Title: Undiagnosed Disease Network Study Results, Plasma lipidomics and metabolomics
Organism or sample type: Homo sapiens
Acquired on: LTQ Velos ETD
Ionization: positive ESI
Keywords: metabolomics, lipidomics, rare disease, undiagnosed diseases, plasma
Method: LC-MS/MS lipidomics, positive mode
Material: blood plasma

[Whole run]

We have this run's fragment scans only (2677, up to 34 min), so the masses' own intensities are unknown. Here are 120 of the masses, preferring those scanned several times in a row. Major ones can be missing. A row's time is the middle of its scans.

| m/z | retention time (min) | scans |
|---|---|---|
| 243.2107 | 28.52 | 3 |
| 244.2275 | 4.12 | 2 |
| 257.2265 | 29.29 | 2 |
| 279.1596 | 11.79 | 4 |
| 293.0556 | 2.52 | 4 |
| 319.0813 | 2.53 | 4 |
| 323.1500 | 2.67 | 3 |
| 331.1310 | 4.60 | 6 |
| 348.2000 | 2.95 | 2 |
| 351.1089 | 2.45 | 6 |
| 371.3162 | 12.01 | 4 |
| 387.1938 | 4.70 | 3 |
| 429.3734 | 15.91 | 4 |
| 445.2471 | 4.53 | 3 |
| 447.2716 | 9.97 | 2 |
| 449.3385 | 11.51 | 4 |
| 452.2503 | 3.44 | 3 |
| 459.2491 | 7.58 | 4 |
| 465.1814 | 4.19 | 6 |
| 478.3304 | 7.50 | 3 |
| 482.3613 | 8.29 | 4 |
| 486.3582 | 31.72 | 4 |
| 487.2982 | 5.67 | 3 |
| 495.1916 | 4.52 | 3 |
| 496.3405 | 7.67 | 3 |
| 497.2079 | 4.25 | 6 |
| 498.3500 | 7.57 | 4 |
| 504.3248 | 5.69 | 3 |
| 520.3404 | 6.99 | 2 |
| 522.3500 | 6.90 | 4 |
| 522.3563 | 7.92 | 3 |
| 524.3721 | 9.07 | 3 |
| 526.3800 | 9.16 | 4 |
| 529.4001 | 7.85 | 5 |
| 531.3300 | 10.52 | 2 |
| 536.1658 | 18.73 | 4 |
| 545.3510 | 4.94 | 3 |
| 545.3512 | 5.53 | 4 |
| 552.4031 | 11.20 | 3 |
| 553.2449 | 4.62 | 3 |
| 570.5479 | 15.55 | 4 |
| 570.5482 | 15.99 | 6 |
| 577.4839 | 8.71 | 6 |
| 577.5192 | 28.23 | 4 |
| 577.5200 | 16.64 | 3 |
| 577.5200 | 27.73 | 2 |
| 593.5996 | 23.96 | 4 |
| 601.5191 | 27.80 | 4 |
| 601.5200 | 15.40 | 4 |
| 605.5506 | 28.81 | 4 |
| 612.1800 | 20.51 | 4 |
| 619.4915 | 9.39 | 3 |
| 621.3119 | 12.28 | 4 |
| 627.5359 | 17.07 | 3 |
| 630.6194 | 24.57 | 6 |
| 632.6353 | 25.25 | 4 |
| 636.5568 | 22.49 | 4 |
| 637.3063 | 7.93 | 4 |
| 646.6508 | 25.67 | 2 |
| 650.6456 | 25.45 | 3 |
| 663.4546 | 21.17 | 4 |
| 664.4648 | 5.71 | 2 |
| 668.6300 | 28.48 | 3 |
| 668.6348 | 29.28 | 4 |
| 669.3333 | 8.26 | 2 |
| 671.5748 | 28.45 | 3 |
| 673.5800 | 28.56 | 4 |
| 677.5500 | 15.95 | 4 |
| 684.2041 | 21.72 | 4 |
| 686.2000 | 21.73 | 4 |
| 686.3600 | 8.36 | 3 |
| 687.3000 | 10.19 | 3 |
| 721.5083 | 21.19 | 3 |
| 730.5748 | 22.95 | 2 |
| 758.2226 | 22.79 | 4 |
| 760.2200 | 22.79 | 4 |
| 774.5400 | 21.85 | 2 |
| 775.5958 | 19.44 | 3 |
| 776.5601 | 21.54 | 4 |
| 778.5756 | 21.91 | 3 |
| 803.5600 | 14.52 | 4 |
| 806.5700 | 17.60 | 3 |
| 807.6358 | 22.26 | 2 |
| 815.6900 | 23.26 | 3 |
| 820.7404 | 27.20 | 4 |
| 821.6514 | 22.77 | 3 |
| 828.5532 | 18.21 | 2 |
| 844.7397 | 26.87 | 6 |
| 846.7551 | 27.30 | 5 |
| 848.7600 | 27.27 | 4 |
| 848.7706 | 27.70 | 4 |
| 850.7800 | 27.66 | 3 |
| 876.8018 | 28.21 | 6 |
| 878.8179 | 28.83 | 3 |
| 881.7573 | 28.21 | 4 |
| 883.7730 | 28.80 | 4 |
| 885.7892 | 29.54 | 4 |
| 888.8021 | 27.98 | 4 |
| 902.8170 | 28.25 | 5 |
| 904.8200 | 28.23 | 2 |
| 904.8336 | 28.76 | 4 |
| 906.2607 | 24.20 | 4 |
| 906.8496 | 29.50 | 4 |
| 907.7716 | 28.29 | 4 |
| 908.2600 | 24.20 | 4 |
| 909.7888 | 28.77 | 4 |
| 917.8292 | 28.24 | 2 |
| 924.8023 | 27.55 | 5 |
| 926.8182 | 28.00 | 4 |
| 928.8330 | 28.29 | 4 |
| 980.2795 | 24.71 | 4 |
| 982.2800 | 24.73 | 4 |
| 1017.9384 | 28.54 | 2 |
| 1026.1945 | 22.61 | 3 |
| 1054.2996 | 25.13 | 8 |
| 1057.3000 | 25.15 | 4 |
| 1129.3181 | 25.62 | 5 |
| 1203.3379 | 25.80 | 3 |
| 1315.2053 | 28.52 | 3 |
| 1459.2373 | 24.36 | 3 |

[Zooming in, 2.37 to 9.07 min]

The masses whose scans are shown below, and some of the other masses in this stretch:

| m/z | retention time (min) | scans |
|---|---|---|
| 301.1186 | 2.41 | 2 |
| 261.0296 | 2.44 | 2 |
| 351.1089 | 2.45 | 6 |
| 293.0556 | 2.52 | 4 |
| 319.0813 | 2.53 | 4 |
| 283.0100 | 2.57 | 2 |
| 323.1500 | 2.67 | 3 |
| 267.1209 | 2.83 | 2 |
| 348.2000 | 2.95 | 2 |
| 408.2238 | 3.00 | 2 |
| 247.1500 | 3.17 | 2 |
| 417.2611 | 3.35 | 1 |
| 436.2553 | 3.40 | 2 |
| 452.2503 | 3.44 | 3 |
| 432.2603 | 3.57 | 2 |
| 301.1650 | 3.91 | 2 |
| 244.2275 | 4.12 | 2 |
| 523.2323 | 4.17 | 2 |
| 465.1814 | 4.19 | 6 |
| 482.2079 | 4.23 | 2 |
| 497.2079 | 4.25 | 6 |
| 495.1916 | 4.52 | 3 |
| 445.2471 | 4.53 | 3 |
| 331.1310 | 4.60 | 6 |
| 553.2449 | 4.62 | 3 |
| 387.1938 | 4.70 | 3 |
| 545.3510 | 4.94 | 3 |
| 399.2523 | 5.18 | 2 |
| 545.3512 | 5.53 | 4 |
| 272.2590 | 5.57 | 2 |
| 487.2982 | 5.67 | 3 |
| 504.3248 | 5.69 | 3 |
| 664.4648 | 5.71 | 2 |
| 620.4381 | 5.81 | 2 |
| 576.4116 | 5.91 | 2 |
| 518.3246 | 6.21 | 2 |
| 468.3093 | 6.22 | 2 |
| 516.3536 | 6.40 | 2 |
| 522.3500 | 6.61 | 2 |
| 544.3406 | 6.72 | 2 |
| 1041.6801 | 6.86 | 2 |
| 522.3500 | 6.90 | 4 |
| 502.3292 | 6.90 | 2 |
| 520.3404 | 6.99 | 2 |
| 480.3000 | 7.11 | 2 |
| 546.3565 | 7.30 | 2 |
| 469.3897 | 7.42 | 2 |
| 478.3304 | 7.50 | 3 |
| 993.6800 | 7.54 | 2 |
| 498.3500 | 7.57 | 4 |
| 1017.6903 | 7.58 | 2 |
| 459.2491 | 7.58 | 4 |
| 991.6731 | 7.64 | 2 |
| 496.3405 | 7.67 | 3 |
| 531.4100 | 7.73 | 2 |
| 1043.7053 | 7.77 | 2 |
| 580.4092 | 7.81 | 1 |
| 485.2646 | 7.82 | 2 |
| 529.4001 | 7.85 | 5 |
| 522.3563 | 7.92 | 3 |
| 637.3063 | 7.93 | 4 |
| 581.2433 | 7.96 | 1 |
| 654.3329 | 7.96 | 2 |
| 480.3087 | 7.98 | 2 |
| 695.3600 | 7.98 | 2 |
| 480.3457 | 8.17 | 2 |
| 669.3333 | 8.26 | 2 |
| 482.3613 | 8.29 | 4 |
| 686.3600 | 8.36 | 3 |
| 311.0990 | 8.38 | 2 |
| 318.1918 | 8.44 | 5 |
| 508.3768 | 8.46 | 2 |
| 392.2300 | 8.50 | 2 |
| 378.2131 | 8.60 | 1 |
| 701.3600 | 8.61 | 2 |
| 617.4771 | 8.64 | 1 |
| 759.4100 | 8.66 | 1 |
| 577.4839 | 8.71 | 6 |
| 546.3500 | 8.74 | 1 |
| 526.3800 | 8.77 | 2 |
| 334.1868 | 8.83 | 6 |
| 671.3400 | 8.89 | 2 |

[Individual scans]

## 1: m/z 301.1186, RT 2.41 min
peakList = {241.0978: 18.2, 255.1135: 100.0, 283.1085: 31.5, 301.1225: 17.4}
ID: Likely formula C16H16N2O4 ([M+H]+, ion C16H17N2O4+).
Possible structures for C16H16N2O4 [M+H]+ (probability):
C=CC1=C(C)C(=CC2=C(C)C(=CCC(=O)O)C(=O)N2)NC1=O (in silico) 5%
C=CC1=C(C)C(=O)NC1=CC1=C(C)C(=CCC(=O)O)C(=O)N1 (in silico) 5%
not listed 90%
Annotated peaks:
241.0978 C14H13N2O2+ loss of C2H4O2
255.1135 C15H15N2O2+ loss of CH2O2
283.1085 C16H15N2O3+ loss of H2O
301.1225 C16H17N2O4+ (precursor)

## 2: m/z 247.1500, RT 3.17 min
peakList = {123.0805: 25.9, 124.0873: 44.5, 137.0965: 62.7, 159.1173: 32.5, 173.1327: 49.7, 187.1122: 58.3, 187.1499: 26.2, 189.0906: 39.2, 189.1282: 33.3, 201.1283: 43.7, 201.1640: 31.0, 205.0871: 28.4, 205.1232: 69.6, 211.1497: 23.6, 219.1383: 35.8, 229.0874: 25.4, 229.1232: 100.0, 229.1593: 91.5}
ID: Fragments with one fitting formula: 173.1327 C13H17+, 159.1173 C12H15+.

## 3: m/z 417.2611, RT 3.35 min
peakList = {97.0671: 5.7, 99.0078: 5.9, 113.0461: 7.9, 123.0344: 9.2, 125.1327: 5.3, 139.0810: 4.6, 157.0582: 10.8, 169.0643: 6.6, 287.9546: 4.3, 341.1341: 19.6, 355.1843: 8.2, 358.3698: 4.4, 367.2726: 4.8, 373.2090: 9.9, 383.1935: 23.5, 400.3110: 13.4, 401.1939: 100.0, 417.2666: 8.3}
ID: Fragments with one fitting formula: 125.1327 C9H17+, 99.0078 C4H3O3+.

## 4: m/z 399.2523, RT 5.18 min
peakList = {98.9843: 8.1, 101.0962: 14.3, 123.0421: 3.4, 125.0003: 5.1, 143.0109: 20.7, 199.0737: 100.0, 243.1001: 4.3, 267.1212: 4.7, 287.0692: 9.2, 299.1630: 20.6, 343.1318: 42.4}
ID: Likely Tri(butoxyethyl)phosphate, CCCCOCCOP(=O)(OCCOCCCC)OCCOCCCC (C18H39O7P, [M+H]+). Likely class: Organic phosphoric acids and derivatives.
Possible structures for C18H39O7P [M+H]+ (probability):
Tri(butoxyethyl)phosphate, CCCCOCCOP(=O)(OCCOCCCC)OCCOCCCC 88%
not listed 12%
Annotated peaks:
98.9843 H4O4P+
101.0962 C6H13O+
125.0003 C2H6O4P+
143.0109 C2H8O5P+
199.0737 C6H16O5P+
243.1001 C8H20O6P+
299.1630 C12H28O6P+

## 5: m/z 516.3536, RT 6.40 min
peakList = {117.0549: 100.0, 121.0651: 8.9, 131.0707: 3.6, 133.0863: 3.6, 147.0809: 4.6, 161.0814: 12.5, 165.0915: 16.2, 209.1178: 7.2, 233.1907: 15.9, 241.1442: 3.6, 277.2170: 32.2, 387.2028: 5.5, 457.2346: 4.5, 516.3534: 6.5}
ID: Likely formula C27H46O8 ([M+NH4]+, ion C27H50NO8+). Likely class: Benzene and substituted derivatives.
Possible structures for C27H46O8 [M+NH4]+ (probability):
COC(=O)COCCOCCOCCOCCOCCOc1ccc(C(C)(C)CC(C)(C)C)cc1 (in silico) 23%
not listed 77%
Annotated peaks:
117.0549 C5H9O3+
121.0651 C8H9O+
147.0809 C10H11O+
161.0814 C7H13O4+
165.0915 C10H13O2+
209.1178 C12H17O3+
233.1907 C16H25O+
277.2170 C18H29O2+
387.2028 C19H31O8+
516.3534 C27H50NO8+ (precursor)

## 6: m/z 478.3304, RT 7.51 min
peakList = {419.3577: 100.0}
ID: The ion is C24H49NO6P+. A better scan would help confirm this.

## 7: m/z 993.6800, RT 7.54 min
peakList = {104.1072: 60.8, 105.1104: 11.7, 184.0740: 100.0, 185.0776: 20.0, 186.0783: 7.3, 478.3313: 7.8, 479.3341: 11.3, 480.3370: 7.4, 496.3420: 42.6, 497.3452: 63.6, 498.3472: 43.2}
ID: Tentative composition C48H101N2O14P2+. What was isolated is the M+2 isotope of that ion.

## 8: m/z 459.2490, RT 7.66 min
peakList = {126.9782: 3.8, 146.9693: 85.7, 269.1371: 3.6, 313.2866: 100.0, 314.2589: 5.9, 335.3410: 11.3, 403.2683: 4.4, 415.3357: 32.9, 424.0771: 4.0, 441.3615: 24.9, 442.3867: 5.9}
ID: Tentative composition C21H41NaO7P+. A better scan would help confirm this.

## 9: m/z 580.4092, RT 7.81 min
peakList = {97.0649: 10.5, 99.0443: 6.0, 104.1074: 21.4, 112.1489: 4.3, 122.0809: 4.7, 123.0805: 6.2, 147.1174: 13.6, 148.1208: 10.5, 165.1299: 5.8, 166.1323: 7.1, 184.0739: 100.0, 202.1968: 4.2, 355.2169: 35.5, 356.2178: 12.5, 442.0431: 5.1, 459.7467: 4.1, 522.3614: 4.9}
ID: Tentative composition C28H59N3O7P+. A better scan would help confirm this.
Annotated peaks:
97.0649 C6H9O+
99.0443 C5H7O2+
104.1074 C5H14NO+
122.0809 C4H12NO3+
123.0805 C8H11O+
147.1174 C11H15+
184.0739 C5H15NO4P+

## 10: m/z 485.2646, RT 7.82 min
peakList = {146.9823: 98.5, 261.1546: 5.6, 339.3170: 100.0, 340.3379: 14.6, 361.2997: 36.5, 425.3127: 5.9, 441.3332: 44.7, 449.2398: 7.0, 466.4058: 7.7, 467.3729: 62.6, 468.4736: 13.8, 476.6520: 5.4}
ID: The ion is C23H43NaO7P+. A better scan would help confirm this.

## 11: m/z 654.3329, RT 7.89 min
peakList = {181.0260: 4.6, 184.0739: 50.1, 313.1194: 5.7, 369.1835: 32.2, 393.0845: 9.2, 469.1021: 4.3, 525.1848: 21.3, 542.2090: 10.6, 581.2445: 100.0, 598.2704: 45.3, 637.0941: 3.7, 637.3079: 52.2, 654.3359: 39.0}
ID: Tentative composition C33H54NO8P2+. A better scan would help confirm this.
Annotated peaks:
181.0260 C5H10O5P+
184.0739 C5H15NO4P+
313.1194 C15H22O5P+
369.1835 C19H30O5P+
542.2090 C25H38NO8P2+
581.2445 C29H43O8P2+ loss of C4H11N
598.2704 C29H46NO8P2+ loss of C4H8
637.3079 C33H51O8P2+ loss of NH3
654.3359 C33H54NO8P2+ (precursor)

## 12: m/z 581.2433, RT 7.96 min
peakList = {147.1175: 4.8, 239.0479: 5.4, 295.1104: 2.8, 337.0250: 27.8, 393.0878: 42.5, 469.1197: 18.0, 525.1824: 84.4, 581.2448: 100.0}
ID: Ranked ion formulas (unconfirmed): C29H43O8P2+, score 0.17. Precursor loses C4H8 to 525.1824. Fragments with one fitting formula: 147.1175 C11H15+.

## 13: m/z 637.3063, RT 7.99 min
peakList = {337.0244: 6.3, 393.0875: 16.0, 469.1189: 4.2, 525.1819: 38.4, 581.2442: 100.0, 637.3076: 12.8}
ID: Tentative composition C33H51O8P2+. This ion alone may not settle the call.
Annotated peaks:
337.0244 C11H15O8P2+
393.0875 C15H23O8P2+
469.1189 C21H27O8P2+
525.1819 C25H35O8P2+
581.2442 C29H43O8P2+ loss of C4H8
637.3076 C33H51O8P2+ (precursor)

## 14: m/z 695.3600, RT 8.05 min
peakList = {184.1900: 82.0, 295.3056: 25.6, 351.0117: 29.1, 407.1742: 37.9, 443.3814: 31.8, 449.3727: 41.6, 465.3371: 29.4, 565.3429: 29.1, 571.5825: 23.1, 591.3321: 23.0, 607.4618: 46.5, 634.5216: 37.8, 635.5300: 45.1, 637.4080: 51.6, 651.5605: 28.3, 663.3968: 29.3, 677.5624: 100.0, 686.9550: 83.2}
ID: Tentative composition C35H57N2O8P2+. This ion alone may not settle the call.

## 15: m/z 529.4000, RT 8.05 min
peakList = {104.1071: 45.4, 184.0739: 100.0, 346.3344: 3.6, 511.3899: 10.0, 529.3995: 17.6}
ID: Ranked ion formulas (unconfirmed): C32H53N2O4+, score 0.77; C25H58N2O7P+, score 0.20. The first would be C32H52N2O4 as [M+H]+. Under C32H53N2O4+: peaks explained: 511.3899 C32H51N2O3+, 104.1071 C5H14NO+.

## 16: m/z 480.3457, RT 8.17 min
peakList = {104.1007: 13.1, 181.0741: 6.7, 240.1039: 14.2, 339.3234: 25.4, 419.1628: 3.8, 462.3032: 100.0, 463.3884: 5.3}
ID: Tentative composition C24H51NO6P+. A better scan would help confirm this.

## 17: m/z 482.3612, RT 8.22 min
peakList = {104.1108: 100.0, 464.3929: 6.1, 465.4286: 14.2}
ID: The ion is C24H53NO6P+. A better scan would help confirm this. Some main peaks are unassigned, so the spectrum may be mixed.

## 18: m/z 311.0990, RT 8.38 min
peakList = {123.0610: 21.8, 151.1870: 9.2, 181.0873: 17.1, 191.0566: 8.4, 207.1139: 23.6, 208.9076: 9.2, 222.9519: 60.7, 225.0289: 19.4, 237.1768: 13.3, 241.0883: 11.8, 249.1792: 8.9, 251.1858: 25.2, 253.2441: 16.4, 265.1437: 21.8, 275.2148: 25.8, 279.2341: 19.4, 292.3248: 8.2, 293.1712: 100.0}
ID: Reads as siloxane background ion. A better scan would help confirm this.

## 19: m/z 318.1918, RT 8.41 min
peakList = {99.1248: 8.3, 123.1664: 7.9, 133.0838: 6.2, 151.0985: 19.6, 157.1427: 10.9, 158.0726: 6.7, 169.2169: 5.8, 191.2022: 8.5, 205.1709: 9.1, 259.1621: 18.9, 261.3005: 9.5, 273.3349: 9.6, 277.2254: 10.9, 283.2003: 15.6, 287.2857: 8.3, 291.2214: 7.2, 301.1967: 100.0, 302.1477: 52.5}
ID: The ion is C15H28NO6+. A better scan would help confirm this. Some main peaks are unassigned, so the spectrum may be mixed.

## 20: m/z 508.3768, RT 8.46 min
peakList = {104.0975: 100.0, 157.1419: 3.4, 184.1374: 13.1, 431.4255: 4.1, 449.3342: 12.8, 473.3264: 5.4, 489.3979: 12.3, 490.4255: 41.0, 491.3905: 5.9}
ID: Tentative composition C26H55NO6P+. Some main peaks are unassigned, so the spectrum may be mixed.

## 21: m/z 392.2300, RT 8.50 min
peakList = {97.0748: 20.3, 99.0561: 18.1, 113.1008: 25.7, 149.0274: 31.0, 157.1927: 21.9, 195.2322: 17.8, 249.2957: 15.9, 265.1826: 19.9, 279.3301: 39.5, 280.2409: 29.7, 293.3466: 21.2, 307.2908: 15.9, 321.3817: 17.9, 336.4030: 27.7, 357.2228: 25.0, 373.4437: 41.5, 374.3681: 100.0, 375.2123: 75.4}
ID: Fragments with one fitting formula: 99.0561 C4H7N2O+.

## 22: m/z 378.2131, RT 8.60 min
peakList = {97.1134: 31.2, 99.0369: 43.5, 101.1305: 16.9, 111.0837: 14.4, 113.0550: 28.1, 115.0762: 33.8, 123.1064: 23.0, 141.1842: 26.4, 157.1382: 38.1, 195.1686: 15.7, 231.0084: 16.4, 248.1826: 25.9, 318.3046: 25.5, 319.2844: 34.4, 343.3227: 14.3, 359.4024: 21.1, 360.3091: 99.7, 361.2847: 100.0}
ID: Fragments with one fitting formula: 115.0762 C6H11O2+.

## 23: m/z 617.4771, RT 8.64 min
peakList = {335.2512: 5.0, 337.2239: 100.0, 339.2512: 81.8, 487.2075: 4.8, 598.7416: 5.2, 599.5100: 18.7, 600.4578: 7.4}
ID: Tentative composition C36H66NaO6+. A better scan would help confirm this.

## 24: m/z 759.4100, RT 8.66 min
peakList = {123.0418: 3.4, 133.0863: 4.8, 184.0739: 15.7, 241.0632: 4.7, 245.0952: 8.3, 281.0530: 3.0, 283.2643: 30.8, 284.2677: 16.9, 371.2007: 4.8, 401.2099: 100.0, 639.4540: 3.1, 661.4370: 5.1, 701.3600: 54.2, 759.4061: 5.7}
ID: No annotation.

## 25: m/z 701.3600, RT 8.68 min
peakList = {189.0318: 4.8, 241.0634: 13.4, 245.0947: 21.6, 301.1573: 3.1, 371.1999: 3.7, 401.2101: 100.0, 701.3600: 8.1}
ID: Tentative composition C35H59O10P2+.
Annotated peaks:
189.0318 C7H10O4P+
241.0634 C11H14O4P+
245.0947 C11H18O4P+
401.2101 C20H34O6P+
701.3600 C35H59O10P2+ (precursor)

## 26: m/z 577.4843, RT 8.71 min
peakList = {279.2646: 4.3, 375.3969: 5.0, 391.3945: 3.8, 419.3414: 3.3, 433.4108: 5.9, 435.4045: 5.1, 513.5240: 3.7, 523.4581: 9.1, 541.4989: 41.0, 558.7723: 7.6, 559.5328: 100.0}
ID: The ion is C36H65O5+. A better scan would help confirm this. Some main peaks are unassigned, so the spectrum may be mixed.

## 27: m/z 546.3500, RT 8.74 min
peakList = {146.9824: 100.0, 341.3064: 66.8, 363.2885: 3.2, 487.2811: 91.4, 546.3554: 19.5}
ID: Likely the lipid LPC 18:0 (C26H54NO7P, [M+Na]+).
Annotated peaks:
146.9824 C2H5NaO4P+
341.3064 C21H41O3+
487.2811 C23H45NaO7P+ loss of C3H9N
546.3554 C26H54NNaO7P+ (precursor)

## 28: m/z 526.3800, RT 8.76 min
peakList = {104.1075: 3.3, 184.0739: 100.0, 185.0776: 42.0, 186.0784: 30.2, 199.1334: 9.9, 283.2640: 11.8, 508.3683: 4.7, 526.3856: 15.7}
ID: Tentative composition C26H55NO7P+. What was isolated is the M+2 isotope of that ion.

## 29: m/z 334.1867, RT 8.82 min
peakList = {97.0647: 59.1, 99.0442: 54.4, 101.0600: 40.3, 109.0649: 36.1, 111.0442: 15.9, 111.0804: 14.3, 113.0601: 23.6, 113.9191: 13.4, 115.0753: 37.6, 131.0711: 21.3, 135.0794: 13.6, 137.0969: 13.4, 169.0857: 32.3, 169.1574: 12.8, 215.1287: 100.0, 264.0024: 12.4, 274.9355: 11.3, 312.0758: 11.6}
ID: Likely formula C15H24O7 ([M+NH4]+, ion C15H28NO7+). A better scan would help confirm this.
Annotated peaks:
97.0647 C6H9O+
99.0442 C5H7O2+
101.0600 C5H9O2+
109.0649 C7H9O+
111.0442 C6H7O2+
111.0804 C7H11O+
113.0601 C6H9O2+
115.0753 C6H11O2+
131.0711 C6H11O3+
137.0969 C9H13O+
169.0857 C9H13O3+
215.1287 C11H19O4+

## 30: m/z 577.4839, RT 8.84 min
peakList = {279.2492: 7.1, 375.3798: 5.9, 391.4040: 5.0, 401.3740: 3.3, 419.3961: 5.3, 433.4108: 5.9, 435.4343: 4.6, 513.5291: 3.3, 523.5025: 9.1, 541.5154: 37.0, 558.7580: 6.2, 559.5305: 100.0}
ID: The ion is C36H65O5+. A better scan would help confirm this. Some main peaks are unassigned, so the spectrum may be mixed.

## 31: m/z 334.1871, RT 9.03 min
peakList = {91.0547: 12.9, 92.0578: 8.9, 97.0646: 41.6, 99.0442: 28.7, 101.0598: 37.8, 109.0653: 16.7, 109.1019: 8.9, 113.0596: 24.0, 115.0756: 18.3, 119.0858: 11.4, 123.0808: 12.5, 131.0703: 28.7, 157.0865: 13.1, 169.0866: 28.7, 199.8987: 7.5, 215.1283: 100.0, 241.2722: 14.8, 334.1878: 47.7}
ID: Tentative composition C15H28NO7+. The call may need more than this one scan.
Annotated peaks:
91.0547 C7H7+
97.0646 C6H9O+
99.0442 C5H7O2+
101.0598 C5H9O2+
109.0653 C7H9O+
109.1019 C8H13+
113.0596 C6H9O2+
115.0756 C6H11O2+
119.0858 C9H11+
123.0808 C8H11O+
131.0703 C6H11O3+
157.0865 C8H13O3+
169.0866 C9H13O3+
215.1283 C11H19O4+
334.1878 C15H28NO7+ (precursor)

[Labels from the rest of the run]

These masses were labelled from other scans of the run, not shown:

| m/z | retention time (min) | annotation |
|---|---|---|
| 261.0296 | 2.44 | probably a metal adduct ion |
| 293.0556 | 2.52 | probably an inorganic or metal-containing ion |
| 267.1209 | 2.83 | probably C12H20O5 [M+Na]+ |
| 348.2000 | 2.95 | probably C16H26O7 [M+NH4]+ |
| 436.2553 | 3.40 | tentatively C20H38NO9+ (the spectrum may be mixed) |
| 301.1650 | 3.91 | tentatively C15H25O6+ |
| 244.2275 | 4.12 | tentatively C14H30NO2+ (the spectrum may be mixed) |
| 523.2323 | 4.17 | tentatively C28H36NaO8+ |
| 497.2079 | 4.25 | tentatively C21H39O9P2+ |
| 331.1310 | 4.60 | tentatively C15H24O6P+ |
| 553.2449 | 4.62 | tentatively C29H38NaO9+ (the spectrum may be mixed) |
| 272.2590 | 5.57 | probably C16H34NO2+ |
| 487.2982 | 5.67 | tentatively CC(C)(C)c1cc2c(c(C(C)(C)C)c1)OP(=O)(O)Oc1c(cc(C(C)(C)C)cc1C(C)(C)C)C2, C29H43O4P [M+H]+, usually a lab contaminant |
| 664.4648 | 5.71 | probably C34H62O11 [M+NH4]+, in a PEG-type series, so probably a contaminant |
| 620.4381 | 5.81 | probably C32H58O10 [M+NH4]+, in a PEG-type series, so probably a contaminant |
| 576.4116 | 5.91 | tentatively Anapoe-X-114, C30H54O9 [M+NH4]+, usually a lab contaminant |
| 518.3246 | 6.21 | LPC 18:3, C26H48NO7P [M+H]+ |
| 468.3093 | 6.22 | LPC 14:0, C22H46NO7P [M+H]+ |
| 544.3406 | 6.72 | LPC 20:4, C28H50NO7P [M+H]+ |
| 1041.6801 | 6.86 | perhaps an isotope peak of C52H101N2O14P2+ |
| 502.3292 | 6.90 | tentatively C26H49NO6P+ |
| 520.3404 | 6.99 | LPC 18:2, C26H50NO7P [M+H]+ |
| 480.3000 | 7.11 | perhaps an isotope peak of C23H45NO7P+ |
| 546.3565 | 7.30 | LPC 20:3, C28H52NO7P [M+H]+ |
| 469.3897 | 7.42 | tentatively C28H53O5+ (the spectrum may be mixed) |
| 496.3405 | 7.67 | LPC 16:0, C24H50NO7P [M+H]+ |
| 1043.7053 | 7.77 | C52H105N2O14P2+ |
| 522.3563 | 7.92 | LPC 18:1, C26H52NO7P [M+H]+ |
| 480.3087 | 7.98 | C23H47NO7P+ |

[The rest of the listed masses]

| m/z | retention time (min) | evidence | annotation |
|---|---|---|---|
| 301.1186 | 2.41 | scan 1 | probably C16H16N2O4 [M+H]+ |
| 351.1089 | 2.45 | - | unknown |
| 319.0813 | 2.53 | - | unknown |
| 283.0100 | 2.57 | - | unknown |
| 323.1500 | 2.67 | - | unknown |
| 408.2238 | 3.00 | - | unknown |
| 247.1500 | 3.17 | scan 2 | unknown |
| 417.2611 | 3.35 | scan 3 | unknown |
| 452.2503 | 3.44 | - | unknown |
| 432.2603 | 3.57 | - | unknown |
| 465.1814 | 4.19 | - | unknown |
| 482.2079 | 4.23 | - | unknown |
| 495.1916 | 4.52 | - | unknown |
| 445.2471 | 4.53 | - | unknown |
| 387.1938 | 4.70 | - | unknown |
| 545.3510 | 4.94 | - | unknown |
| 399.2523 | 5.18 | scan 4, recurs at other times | likely Tri(butoxyethyl)phosphate, C18H39O7P [M+H]+, usually a lab contaminant (perhaps background, or a peak's tail) |
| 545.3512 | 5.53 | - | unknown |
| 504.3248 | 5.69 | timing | probably [M+NH4]+ of the molecule that gives 487.2982 (C29H43O4P), usually a lab contaminant |
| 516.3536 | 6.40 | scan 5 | probably C27H46O8 [M+NH4]+ |
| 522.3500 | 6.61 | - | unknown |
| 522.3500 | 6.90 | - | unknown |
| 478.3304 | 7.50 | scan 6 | probably C24H49NO6P+ |
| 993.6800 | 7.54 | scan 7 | perhaps an isotope peak of C48H101N2O14P2+ |
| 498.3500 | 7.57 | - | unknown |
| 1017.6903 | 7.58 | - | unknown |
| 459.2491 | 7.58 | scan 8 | tentatively C21H41NaO7P+ |
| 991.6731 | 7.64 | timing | probably [2M+H]+ of the molecule that gives 496.3405 (LPC 16:0) |
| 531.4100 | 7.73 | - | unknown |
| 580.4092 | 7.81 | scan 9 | tentatively C28H59N3O7P+ |
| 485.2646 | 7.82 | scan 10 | probably C23H43NaO7P+ |
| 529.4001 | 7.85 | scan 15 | unknown |
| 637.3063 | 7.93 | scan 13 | tentatively C33H51O8P2+ |
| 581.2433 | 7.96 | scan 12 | unknown |
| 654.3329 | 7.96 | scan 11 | tentatively C33H54NO8P2+ |
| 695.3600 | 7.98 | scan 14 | tentatively C35H57N2O8P2+ |
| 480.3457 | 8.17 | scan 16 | tentatively C24H51NO6P+ |
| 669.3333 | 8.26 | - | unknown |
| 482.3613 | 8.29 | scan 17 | probably C24H53NO6P+ (the spectrum may be mixed) |
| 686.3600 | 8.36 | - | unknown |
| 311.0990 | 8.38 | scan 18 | probably a siloxane background ion |
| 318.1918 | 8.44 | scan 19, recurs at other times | probably C15H28NO6+ (the spectrum may be mixed) (perhaps background, or a peak's tail) |
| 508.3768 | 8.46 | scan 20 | tentatively C26H55NO6P+ (the spectrum may be mixed) |
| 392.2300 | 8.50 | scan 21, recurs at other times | unknown (perhaps background, or a peak's tail) |
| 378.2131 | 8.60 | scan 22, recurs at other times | unknown (perhaps background, or a peak's tail) |
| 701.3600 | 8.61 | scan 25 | tentatively C35H59O10P2+ |
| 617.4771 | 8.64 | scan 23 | tentatively C36H66NaO6+ |
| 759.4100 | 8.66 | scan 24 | unknown |
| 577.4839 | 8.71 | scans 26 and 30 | probably C36H65O5+ (the spectrum may be mixed) |
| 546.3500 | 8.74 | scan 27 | likely LPC 18:0, C26H54NO7P [M+Na]+ |
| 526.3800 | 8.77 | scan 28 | perhaps an isotope peak of C26H55NO7P+ |
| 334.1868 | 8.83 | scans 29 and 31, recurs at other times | probably C15H24O7 [M+NH4]+ (perhaps background, or a peak's tail) |
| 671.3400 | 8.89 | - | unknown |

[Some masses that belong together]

- At 5.67 min, 2 masses probably come from one molecule, tentatively CC(C)(C)c1cc2c(c(C(C)(C)C)c1)OP(=O)(O)Oc1c(cc(C(C)(C)C)cc1C(C)(C)C)C2 (C29H43O4P), usually a lab contaminant: 487.2982 [M+H]+ and 504.3248 [M+NH4]+.
- At 7.67 min, 2 masses probably come from one molecule, LPC 16:0 (C24H50NO7P): 496.3405 [M+H]+ and 991.6731 [2M+H]+.